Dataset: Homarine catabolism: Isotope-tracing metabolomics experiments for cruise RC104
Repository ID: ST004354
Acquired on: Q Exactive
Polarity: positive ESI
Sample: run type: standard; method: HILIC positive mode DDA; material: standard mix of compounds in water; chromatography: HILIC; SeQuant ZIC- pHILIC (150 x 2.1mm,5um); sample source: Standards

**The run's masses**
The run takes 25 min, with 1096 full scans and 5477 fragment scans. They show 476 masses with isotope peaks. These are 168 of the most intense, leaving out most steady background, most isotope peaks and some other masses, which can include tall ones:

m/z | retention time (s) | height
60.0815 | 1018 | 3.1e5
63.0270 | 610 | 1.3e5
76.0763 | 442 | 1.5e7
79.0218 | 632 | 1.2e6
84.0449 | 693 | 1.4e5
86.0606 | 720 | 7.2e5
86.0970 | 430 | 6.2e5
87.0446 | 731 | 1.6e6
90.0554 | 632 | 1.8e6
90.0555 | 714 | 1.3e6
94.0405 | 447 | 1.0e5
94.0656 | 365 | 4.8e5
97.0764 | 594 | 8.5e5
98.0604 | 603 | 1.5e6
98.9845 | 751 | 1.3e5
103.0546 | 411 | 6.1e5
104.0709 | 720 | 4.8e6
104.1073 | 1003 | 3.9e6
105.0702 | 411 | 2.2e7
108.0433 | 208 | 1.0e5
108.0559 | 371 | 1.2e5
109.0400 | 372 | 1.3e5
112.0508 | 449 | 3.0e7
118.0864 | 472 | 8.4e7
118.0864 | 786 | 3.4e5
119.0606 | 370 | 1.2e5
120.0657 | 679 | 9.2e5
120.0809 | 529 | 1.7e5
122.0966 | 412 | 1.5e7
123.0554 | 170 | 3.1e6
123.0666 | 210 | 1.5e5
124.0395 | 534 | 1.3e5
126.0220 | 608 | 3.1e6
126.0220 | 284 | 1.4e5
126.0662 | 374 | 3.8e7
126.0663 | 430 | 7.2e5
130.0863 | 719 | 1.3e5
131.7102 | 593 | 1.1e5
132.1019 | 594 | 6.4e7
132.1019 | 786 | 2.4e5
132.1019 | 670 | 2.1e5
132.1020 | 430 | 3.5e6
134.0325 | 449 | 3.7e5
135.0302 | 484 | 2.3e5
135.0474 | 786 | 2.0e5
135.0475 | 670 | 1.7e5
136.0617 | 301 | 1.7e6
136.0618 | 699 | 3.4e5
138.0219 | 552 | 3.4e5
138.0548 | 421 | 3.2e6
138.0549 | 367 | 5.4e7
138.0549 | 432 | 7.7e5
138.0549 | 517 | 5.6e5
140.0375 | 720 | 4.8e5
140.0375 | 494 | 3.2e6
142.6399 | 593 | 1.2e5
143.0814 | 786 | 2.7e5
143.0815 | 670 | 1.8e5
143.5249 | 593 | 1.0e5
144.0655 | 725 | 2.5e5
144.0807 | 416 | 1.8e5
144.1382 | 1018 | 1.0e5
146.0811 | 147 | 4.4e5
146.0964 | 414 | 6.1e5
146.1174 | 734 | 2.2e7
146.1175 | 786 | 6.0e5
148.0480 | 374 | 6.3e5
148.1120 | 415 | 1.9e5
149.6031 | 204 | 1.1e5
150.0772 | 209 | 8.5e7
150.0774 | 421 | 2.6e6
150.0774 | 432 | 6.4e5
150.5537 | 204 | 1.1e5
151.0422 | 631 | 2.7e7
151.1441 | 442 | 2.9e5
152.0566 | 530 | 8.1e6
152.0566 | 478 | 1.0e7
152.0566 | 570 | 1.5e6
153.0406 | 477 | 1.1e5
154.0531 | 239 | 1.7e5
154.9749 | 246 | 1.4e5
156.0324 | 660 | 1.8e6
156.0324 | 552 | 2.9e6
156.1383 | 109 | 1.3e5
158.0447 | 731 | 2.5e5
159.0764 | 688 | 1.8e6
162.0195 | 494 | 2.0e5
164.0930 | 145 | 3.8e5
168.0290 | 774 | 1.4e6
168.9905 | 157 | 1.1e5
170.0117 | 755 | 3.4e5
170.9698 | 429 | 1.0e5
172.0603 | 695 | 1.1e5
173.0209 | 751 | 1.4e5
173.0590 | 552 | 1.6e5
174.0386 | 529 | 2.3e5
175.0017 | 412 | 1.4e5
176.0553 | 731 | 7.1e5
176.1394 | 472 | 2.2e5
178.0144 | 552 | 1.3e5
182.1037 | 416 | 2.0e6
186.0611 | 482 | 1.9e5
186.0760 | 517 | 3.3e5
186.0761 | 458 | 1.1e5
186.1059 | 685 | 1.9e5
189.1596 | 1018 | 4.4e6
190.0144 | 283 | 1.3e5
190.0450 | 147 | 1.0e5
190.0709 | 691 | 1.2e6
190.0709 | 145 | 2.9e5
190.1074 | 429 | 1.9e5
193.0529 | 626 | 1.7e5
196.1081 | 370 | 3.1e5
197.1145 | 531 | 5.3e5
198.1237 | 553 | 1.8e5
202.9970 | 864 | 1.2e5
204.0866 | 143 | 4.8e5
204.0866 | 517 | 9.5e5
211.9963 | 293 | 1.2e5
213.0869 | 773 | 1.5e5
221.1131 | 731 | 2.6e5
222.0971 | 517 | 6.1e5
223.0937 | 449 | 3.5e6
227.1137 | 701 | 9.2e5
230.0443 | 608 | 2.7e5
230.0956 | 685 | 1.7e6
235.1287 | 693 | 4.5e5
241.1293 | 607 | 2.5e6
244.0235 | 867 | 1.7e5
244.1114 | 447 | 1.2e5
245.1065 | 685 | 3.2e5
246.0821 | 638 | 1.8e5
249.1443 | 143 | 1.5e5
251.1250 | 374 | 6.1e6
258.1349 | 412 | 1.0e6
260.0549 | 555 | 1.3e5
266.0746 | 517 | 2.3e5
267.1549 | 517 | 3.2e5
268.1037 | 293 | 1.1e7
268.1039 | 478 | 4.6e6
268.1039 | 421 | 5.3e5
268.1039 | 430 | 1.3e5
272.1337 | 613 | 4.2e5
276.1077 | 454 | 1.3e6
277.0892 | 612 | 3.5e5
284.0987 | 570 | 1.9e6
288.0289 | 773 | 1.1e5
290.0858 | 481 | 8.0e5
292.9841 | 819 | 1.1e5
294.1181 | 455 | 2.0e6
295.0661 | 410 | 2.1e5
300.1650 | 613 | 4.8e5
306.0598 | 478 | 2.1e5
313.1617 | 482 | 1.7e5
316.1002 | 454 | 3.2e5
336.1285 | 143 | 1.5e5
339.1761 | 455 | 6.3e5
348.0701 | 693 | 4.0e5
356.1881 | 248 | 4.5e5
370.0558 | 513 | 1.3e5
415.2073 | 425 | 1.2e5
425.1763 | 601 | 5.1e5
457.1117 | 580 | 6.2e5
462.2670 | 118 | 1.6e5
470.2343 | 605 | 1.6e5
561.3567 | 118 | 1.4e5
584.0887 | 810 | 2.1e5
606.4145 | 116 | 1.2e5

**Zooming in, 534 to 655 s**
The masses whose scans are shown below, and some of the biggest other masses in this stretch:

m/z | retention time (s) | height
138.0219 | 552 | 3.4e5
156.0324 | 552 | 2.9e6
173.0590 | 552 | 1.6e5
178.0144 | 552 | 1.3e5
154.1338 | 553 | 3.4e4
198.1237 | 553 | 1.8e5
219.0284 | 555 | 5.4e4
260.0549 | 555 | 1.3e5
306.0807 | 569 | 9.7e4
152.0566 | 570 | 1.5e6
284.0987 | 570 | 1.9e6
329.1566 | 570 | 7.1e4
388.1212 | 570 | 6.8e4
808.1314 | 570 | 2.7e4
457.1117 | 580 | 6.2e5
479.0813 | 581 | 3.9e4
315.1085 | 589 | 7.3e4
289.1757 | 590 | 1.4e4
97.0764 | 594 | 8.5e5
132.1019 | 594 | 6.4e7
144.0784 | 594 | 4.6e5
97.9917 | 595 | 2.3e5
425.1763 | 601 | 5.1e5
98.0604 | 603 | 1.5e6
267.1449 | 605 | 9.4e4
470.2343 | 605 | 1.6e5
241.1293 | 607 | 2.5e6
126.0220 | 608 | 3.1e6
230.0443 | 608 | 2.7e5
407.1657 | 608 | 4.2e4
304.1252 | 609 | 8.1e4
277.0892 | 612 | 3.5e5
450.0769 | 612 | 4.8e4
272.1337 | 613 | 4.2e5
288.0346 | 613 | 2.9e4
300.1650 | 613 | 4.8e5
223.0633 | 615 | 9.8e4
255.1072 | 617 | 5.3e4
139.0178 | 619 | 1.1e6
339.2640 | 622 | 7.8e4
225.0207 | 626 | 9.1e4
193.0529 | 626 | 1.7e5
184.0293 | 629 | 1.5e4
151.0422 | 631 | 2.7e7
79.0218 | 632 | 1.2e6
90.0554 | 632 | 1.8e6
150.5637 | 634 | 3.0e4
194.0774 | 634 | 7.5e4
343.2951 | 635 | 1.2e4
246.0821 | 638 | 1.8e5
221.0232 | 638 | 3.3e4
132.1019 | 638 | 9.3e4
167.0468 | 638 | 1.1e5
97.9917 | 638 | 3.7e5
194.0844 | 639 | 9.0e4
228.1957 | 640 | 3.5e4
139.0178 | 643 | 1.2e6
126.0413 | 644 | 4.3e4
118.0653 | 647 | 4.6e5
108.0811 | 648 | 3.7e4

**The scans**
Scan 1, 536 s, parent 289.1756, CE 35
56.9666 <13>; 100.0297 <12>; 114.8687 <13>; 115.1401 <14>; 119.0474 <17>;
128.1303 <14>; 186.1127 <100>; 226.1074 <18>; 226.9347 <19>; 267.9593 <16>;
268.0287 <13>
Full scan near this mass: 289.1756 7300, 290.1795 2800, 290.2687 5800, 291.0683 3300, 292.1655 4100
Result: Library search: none. No formula scored well.

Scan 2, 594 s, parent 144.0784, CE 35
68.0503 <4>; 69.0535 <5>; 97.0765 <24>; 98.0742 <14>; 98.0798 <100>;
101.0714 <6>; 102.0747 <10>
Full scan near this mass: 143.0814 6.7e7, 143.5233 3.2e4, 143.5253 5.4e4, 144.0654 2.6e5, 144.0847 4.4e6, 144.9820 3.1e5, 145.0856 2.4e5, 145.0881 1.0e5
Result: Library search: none. No formula scored well. By mass alone: 101.0714 C4H9N2O+, 97.0765 C5H9N2+. The spectrum may be mixed.

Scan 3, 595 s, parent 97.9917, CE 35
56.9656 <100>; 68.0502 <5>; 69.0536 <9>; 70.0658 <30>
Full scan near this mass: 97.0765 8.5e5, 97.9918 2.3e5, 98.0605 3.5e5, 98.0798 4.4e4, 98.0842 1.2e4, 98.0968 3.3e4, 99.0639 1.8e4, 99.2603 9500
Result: Reads as inorganic or metal-containing ion. The spectrum may be mixed.

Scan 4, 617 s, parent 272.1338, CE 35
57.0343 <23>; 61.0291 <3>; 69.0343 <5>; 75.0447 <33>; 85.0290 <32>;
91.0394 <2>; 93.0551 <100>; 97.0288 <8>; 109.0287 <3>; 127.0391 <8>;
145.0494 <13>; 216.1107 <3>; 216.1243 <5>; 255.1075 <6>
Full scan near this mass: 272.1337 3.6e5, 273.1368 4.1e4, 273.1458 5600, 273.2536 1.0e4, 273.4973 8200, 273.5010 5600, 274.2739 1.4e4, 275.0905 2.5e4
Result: [M+NH4]+ of C9H18O8; a weak lead is 2-(alpha-galactosyl)glycerol, OCC(CO)OC1OC(CO)C(O)C(O)C1O or something close to it. Class: Glycerolipids.
Peak assignments: 57.0343 C3H5O+ | 69.0343 C4H5O+ | 75.0447 C3H7O2+ (C6H15NO6 lost) | 85.0290 C4H5O2+ | 93.0551 C3H9O3+ (C6H13NO5 lost) | 97.0288 C5H5O2+ | 127.0391 C6H7O3+ | 145.0494 C6H9O4+ | 255.1075 C9H19O8+ (NH3 lost)

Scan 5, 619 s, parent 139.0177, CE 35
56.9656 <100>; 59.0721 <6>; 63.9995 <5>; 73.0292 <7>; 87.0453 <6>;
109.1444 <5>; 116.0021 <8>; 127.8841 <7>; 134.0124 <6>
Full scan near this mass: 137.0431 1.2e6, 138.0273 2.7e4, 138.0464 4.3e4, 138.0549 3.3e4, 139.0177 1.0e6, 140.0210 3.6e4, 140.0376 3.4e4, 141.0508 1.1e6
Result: Reads as inorganic or metal-containing ion. A better scan would help confirm this.

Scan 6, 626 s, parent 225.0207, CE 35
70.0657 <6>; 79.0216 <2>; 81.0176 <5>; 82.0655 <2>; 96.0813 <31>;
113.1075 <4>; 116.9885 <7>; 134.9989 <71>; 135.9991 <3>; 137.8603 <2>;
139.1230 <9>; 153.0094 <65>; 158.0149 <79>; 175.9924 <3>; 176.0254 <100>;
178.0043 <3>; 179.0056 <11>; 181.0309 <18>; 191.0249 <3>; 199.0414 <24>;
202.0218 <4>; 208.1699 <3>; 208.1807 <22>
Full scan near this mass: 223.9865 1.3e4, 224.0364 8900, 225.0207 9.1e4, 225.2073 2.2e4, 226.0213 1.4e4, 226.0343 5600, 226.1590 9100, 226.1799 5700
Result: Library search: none. No formula scored well. Mass differences fit CO2 to 181.0309.

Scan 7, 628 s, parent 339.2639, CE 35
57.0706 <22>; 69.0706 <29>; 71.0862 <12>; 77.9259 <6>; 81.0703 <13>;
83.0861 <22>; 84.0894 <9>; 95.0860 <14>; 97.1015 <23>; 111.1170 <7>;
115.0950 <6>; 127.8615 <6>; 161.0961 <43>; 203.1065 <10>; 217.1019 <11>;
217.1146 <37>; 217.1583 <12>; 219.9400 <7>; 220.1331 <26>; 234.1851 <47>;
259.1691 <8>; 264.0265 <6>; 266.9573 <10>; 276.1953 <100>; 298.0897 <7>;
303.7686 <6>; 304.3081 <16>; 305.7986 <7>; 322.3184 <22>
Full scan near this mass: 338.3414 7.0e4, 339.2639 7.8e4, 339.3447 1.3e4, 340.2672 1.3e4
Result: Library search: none. No formula scored well. By mass alone: 161.0961 C11H13O+, 111.1170 C8H15+, 97.1015 C7H13+, 95.0860 C7H11+, 83.0861 C6H11+, 81.0703 C6H9+.

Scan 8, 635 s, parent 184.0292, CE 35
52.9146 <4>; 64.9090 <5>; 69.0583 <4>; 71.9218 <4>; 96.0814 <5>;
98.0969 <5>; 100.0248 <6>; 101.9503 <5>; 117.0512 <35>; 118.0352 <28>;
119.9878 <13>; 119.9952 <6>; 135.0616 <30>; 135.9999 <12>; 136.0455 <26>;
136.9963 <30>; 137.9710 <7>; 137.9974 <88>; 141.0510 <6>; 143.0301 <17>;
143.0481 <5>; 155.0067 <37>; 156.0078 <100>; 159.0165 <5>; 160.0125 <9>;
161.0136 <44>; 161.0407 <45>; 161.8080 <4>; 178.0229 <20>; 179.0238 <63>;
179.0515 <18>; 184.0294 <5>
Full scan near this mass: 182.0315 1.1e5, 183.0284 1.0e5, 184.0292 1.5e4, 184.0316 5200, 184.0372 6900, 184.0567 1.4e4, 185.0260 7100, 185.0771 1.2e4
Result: Probably not a sample metabolite as such: iron adduct ion, FeC6H12N2O+. The spectrum may be mixed.

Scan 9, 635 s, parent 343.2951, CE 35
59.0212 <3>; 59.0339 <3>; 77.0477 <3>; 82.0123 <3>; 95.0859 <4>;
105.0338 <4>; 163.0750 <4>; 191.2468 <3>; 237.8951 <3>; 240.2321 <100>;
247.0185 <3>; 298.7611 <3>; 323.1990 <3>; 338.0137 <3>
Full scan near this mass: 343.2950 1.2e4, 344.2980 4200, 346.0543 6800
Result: Ion formula probably C19H39N2O3+. Class: Carboxylic acids and derivatives.
Peak assignments: 95.0859 C7H11+ | 163.0750 C10H11O2+ | 240.2321 C15H30NO+ (C4H9NO2 lost)

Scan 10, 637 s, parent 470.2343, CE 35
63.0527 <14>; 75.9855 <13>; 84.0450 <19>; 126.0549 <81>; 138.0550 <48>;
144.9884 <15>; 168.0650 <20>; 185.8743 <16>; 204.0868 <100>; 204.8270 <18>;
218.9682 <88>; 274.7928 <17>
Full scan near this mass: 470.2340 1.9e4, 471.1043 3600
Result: C18H36N3O11+; most likely C18H32N2O11 as [M+NH4]+. No structure assigned. Class: Organooxygen compounds.
Peak assignments: 84.0450 C4H6NO+ | 126.0549 C6H8NO2+ | 138.0550 C7H8NO2+ | 144.9884 C3HN2O5+ | 168.0650 C8H10NO3+ | 204.0868 C8H14NO5+

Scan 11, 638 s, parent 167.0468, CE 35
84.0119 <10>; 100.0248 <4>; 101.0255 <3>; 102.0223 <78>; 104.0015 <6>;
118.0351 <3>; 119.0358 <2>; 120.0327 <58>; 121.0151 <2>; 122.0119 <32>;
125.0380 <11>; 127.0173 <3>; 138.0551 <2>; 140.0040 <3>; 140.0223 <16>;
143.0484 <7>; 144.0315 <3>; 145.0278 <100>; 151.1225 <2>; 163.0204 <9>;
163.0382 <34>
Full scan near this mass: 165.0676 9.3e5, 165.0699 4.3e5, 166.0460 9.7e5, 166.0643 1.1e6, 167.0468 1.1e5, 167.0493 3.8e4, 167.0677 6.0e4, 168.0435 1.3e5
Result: Ion formula probably C7H12KO2+. Another ion of the same compound would help confirm this. Much of the strong signal is not assigned to this ion. The spectrum may be mixed.

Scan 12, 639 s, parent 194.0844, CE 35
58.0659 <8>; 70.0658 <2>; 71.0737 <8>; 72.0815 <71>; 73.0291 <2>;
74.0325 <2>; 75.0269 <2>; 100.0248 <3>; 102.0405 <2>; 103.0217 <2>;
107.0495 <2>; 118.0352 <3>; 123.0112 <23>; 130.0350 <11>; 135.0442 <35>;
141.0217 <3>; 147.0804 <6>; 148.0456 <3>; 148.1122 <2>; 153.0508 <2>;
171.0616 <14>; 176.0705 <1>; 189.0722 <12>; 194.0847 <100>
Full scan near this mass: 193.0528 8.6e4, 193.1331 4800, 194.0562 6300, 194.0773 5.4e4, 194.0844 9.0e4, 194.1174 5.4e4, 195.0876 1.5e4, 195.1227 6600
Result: C7H16NO3S+; most likely C7H17NO4S as [M+H-H2O]+. No structure assigned. A better scan would help confirm this. The spectrum may be mixed.
Candidates for C7H17NO4S [M+H-H2O]+, with the chance of each: 3-[2-hydroxypropyl(methyl)amino]propane-1-sulfonic acid, CC(O)CN(C)CCCS(=O)(=O)O (32%) | something else (68%)
Peak assignments: 58.0659 C3H8N+ (C4H8O3S lost) | 72.0815 C4H10N+ (C3H6O3S lost) | 123.0112 C3H7O3S+ (C4H9N lost) | 194.0847 C7H16NO3S+ precursor

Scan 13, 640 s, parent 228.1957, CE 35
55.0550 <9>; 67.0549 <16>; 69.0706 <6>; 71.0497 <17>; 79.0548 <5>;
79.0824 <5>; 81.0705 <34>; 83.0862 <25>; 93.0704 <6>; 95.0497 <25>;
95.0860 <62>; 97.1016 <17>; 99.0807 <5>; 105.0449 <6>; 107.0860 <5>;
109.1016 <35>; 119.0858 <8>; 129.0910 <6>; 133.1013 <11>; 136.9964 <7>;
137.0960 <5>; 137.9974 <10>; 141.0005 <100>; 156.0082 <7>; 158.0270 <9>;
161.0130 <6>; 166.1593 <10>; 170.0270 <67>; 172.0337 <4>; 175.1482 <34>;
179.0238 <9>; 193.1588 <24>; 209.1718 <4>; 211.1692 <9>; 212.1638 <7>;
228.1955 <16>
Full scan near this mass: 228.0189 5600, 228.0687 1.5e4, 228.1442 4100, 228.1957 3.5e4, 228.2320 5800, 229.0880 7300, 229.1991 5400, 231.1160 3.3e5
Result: Composition C13H26NO2+; not identified further.
Peak assignments: 55.0550 C4H7+ (C9H19NO2 lost) | 67.0549 C5H7+ (C8H19NO2 lost) | 69.0706 C5H9+ (C8H17NO2 lost) | 71.0497 C4H7O+ (C9H19NO lost) | 79.0548 C6H7+ | 81.0705 C6H9+ (C7H17NO2 lost) | 83.0862 C6H11+ (C7H15NO2 lost) | 93.0704 C7H9+ | 95.0497 C6H7O+ | 95.0860 C7H11+ (C6H15NO2 lost) | 97.1016 C7H13+ (C6H13NO2 lost) | 99.0807 C6H11O+ (C7H15NO lost) | 107.0860 C8H11+ | 109.1016 C8H13+ (C5H13NO2 lost) | 119.0858 C9H11+ | 129.0910 C7H13O2+ (C6H13N lost) | 133.1013 C10H13+ | 166.1593 C11H20N+ (C2H6O2 lost) | 175.1482 C13H19+ (2 H2O + NH3 lost) | 193.1588 C13H21O+ (H2O + NH3 lost) | 211.1692 C13H23O2+ (NH3 lost) | 228.1955 C13H26NO2+ precursor

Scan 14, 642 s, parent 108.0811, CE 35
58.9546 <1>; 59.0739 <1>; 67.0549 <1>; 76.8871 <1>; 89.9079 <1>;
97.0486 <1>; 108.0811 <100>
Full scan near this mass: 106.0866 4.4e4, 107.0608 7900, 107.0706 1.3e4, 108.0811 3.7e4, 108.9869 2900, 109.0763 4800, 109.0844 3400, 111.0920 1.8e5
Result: Ion formula probably C7H10N+. A better scan would help confirm this.

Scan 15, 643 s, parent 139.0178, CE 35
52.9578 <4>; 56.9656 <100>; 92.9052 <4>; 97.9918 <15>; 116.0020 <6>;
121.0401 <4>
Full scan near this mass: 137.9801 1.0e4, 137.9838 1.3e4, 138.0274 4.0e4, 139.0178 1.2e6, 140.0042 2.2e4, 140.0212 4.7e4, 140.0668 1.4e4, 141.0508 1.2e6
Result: Probably not a sample metabolite as such: calcium adduct ion, CaC4H7N2O+.

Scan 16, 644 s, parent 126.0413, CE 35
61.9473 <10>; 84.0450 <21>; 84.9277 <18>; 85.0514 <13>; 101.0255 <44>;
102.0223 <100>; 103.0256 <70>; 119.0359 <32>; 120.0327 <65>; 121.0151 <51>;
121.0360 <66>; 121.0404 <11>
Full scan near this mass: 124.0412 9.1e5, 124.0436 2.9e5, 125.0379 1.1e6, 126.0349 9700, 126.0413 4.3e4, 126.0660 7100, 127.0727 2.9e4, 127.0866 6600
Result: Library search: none. No formula scored well. By mass alone: 84.0450 C4H6NO+.

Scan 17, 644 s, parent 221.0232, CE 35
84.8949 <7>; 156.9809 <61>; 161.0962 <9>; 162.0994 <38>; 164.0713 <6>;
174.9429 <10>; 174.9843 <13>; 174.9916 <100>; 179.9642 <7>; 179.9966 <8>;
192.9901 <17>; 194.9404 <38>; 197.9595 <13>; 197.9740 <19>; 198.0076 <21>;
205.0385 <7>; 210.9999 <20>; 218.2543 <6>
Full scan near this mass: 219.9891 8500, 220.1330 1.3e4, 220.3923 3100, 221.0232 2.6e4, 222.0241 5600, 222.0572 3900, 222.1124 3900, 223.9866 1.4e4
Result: Reads as inorganic or metal-containing ion. A better scan would help confirm this.

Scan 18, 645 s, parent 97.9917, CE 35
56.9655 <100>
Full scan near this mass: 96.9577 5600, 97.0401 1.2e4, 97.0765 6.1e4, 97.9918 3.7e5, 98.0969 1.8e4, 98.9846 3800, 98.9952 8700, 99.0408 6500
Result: Reads as inorganic or metal-containing ion. A better scan would help confirm this.

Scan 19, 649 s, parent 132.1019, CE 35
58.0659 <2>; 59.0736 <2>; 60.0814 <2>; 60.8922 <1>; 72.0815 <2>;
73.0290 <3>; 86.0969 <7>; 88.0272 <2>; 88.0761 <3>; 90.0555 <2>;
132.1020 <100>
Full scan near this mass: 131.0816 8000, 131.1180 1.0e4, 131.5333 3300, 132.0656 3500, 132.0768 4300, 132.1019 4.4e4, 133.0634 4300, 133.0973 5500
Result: Ion formula probably C6H14NO2+.
Candidates, with the chance of each: CC(OC=O)[N+](C)(C)C as [M]+ (in silico) (7%) | Beta-alanine betaine, C[N+](C)(C)CCC(=O)[O-] as [M+H]+ (5%) | 2-hydroxy-4,4-dimethylmorpholin-4-ium, C[N+]1(C)CCOC(O)C1 as [M]+ (4%) | 2-formyloxyethyl(trimethyl)azanium, C[N+](C)(C)CCOC=O as [M]+ (3%) | (2-hydroxy-3-oxopropyl)-trimethylazanium, C[N+](C)(C)CC(O)C=O as [M]+ (3%) | something else (78%)
Peak assignments: 58.0659 C3H8N+ (C3H6O2 lost) | 60.0814 C3H10N+ (C3H4O2 lost) | 72.0815 C4H10N+ (C2H4O2 lost) | 73.0290 C3H5O2+ (C3H9N lost) | 86.0969 C5H12N+ (CH2O2 lost) | 88.0761 C4H10NO+ (C2H4O lost) | 90.0555 C3H8NO2+ (C3H6 lost) | 132.1020 C6H14NO2+ precursor

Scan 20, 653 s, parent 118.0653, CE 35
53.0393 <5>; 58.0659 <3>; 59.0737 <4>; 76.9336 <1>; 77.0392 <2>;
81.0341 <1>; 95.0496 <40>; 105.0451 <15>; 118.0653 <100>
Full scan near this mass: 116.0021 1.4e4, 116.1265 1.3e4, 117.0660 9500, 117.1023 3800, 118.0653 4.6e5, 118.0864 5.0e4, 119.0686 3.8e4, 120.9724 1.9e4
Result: Ion formula probably C8H8N+.

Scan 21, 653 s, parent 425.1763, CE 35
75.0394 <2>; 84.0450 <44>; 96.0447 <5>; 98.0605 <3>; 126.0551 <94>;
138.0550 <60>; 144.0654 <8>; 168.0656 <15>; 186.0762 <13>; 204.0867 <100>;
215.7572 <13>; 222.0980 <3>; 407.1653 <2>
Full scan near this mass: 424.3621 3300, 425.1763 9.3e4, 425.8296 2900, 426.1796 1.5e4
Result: [M+H]+ of C16H28N2O11; a weak lead is NAGOS-2, CC(=O)NC1C(O)OC(CO)C(OC2OC(CO)C(O)C(O)C2NC(C)=O)C1O or something close to it. Class: Organooxygen compounds.
Candidates for C16H28N2O11 [M+H]+, with the chance of each: NAGOS-2, CC(=O)NC1C(O)OC(CO)C(OC2OC(CO)C(O)C(O)C2NC(C)=O)C1O (35%) | GlcpNAc-(1->3)-GalpNAc, CC(=O)NC1C(OC2C(O)C(CO)OC(O)C2NC(C)=O)OC(CO)C(O)C1O (20%) | CC(=O)NC1C(O)OC(COC2OC(CO)C(O)C(O)C2NC(C)=O)C(O)C1O (5%) | alpha-GalpNAc-(1->3)-GalfNAc, CC(=O)NC1C(OC2C(NC(C)=O)C(O)OC2C(O)CO)OC(CO)C(O)C1O (4%) | something else (36%)
Peak assignments: 84.0450 C4H6NO+ | 96.0447 C5H6NO+ | 126.0551 C6H8NO2+ | 138.0550 C7H8NO2+ | 144.0654 C6H10NO3+ | 168.0656 C8H10NO3+ | 186.0762 C8H12NO4+ | 204.0867 C8H14NO5+

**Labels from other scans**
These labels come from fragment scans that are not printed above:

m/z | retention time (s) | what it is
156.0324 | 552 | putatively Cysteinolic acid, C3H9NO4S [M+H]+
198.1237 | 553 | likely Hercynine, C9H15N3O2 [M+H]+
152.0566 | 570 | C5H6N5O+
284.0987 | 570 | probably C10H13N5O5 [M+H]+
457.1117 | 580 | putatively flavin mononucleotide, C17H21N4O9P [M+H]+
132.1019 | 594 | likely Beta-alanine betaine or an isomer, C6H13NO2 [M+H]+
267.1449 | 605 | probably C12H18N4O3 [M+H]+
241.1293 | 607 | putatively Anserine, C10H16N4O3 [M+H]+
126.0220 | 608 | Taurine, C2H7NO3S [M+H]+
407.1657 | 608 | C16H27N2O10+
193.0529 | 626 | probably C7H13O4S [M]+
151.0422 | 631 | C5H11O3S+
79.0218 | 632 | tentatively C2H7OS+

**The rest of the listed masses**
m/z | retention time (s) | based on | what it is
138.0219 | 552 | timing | probably [M+H-H2O]+ of the molecule that gives 156.0324 (putatively Cysteinolic acid)
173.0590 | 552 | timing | probably [M+NH4]+ of the molecule that gives 156.0324 (putatively Cysteinolic acid)
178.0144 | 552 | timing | probably [M+Na]+ of the molecule that gives 156.0324 (putatively Cysteinolic acid)
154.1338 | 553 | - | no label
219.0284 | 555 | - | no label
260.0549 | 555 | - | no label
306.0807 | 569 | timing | probably [M+Na]+ of the molecule that gives 284.0987 (C10H13N5O5)
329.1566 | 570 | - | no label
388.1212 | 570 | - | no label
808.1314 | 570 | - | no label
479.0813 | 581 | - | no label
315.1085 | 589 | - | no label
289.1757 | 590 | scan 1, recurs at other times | no label (perhaps background, or a peak's tail)
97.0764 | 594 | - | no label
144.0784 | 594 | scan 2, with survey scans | probably an isotope peak of 143.0814
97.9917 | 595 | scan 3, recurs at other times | probably an inorganic or metal-containing ion (perhaps background, or a peak's tail)
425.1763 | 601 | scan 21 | tentatively NAGOS-2 or an isomer, C16H28N2O11 [M+H]+
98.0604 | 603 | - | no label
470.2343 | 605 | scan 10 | probably C18H32N2O11 [M+NH4]+
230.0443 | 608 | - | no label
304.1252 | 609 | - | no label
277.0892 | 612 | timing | probably [M+Na]+ of the molecule that gives 272.1337 (tentatively 2-(alpha-galactosyl)glycerol or an isomer)
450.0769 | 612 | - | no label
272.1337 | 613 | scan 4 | tentatively 2-(alpha-galactosyl)glycerol or an isomer, C9H18O8 [M+NH4]+
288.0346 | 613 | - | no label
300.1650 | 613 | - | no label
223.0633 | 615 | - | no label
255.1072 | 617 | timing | probably [M+H]+ of the molecule that gives 272.1337 (tentatively 2-(alpha-galactosyl)glycerol or an isomer)
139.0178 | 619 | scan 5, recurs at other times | probably an inorganic or metal-containing ion (perhaps background, or a peak's tail)
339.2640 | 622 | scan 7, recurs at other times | no label (perhaps background, or a peak's tail)
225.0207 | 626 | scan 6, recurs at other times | no label (perhaps background, or a peak's tail)
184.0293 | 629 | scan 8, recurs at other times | probably an iron adduct ion (perhaps background, or a peak's tail)
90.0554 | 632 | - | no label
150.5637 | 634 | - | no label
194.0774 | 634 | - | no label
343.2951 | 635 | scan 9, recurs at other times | tentatively C19H39N2O3+ (perhaps background, or a peak's tail)
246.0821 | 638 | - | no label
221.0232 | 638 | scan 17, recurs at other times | probably an inorganic or metal-containing ion (perhaps background, or a peak's tail)
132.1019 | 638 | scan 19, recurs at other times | tentatively C6H14NO2+ (perhaps background, or a peak's tail)
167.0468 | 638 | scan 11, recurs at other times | tentatively C7H12KO2+ (the spectrum may be mixed) (perhaps background, or a peak's tail)
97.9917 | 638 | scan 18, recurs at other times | probably an inorganic or metal-containing ion (perhaps background, or a peak's tail)
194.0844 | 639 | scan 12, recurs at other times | probably C7H17NO4S [M+H-H2O]+ (the spectrum may be mixed) (perhaps background, or a peak's tail)
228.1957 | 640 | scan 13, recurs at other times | C13H26NO2+ (perhaps background, or a peak's tail)
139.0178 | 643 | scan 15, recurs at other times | probably a calcium adduct ion (perhaps background, or a peak's tail)
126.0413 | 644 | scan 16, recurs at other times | no label (perhaps background, or a peak's tail)
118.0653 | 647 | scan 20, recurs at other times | tentatively C8H8N+ (perhaps background, or a peak's tail)
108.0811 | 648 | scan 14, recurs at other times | tentatively C7H10N+ (perhaps background, or a peak's tail)

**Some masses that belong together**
- At 552 s, 4 masses probably come from one molecule, putatively Cysteinolic acid (C3H9NO4S): 156.0324 [M+H]+, 178.0144 [M+Na]+, 173.0590 [M+NH4]+ and 138.0219 [M+H-H2O]+.
- At 570 s, 2 masses probably come from one molecule, C10H13N5O5: 284.0987 [M+H]+ and 306.0807 [M+Na]+.
- At 613 s, 3 masses probably come from one molecule, tentatively 2-(alpha-galactosyl)glycerol or an isomer (C9H18O8): 272.1337 [M+NH4]+, 255.1072 [M+H]+ and 277.0892 [M+Na]+.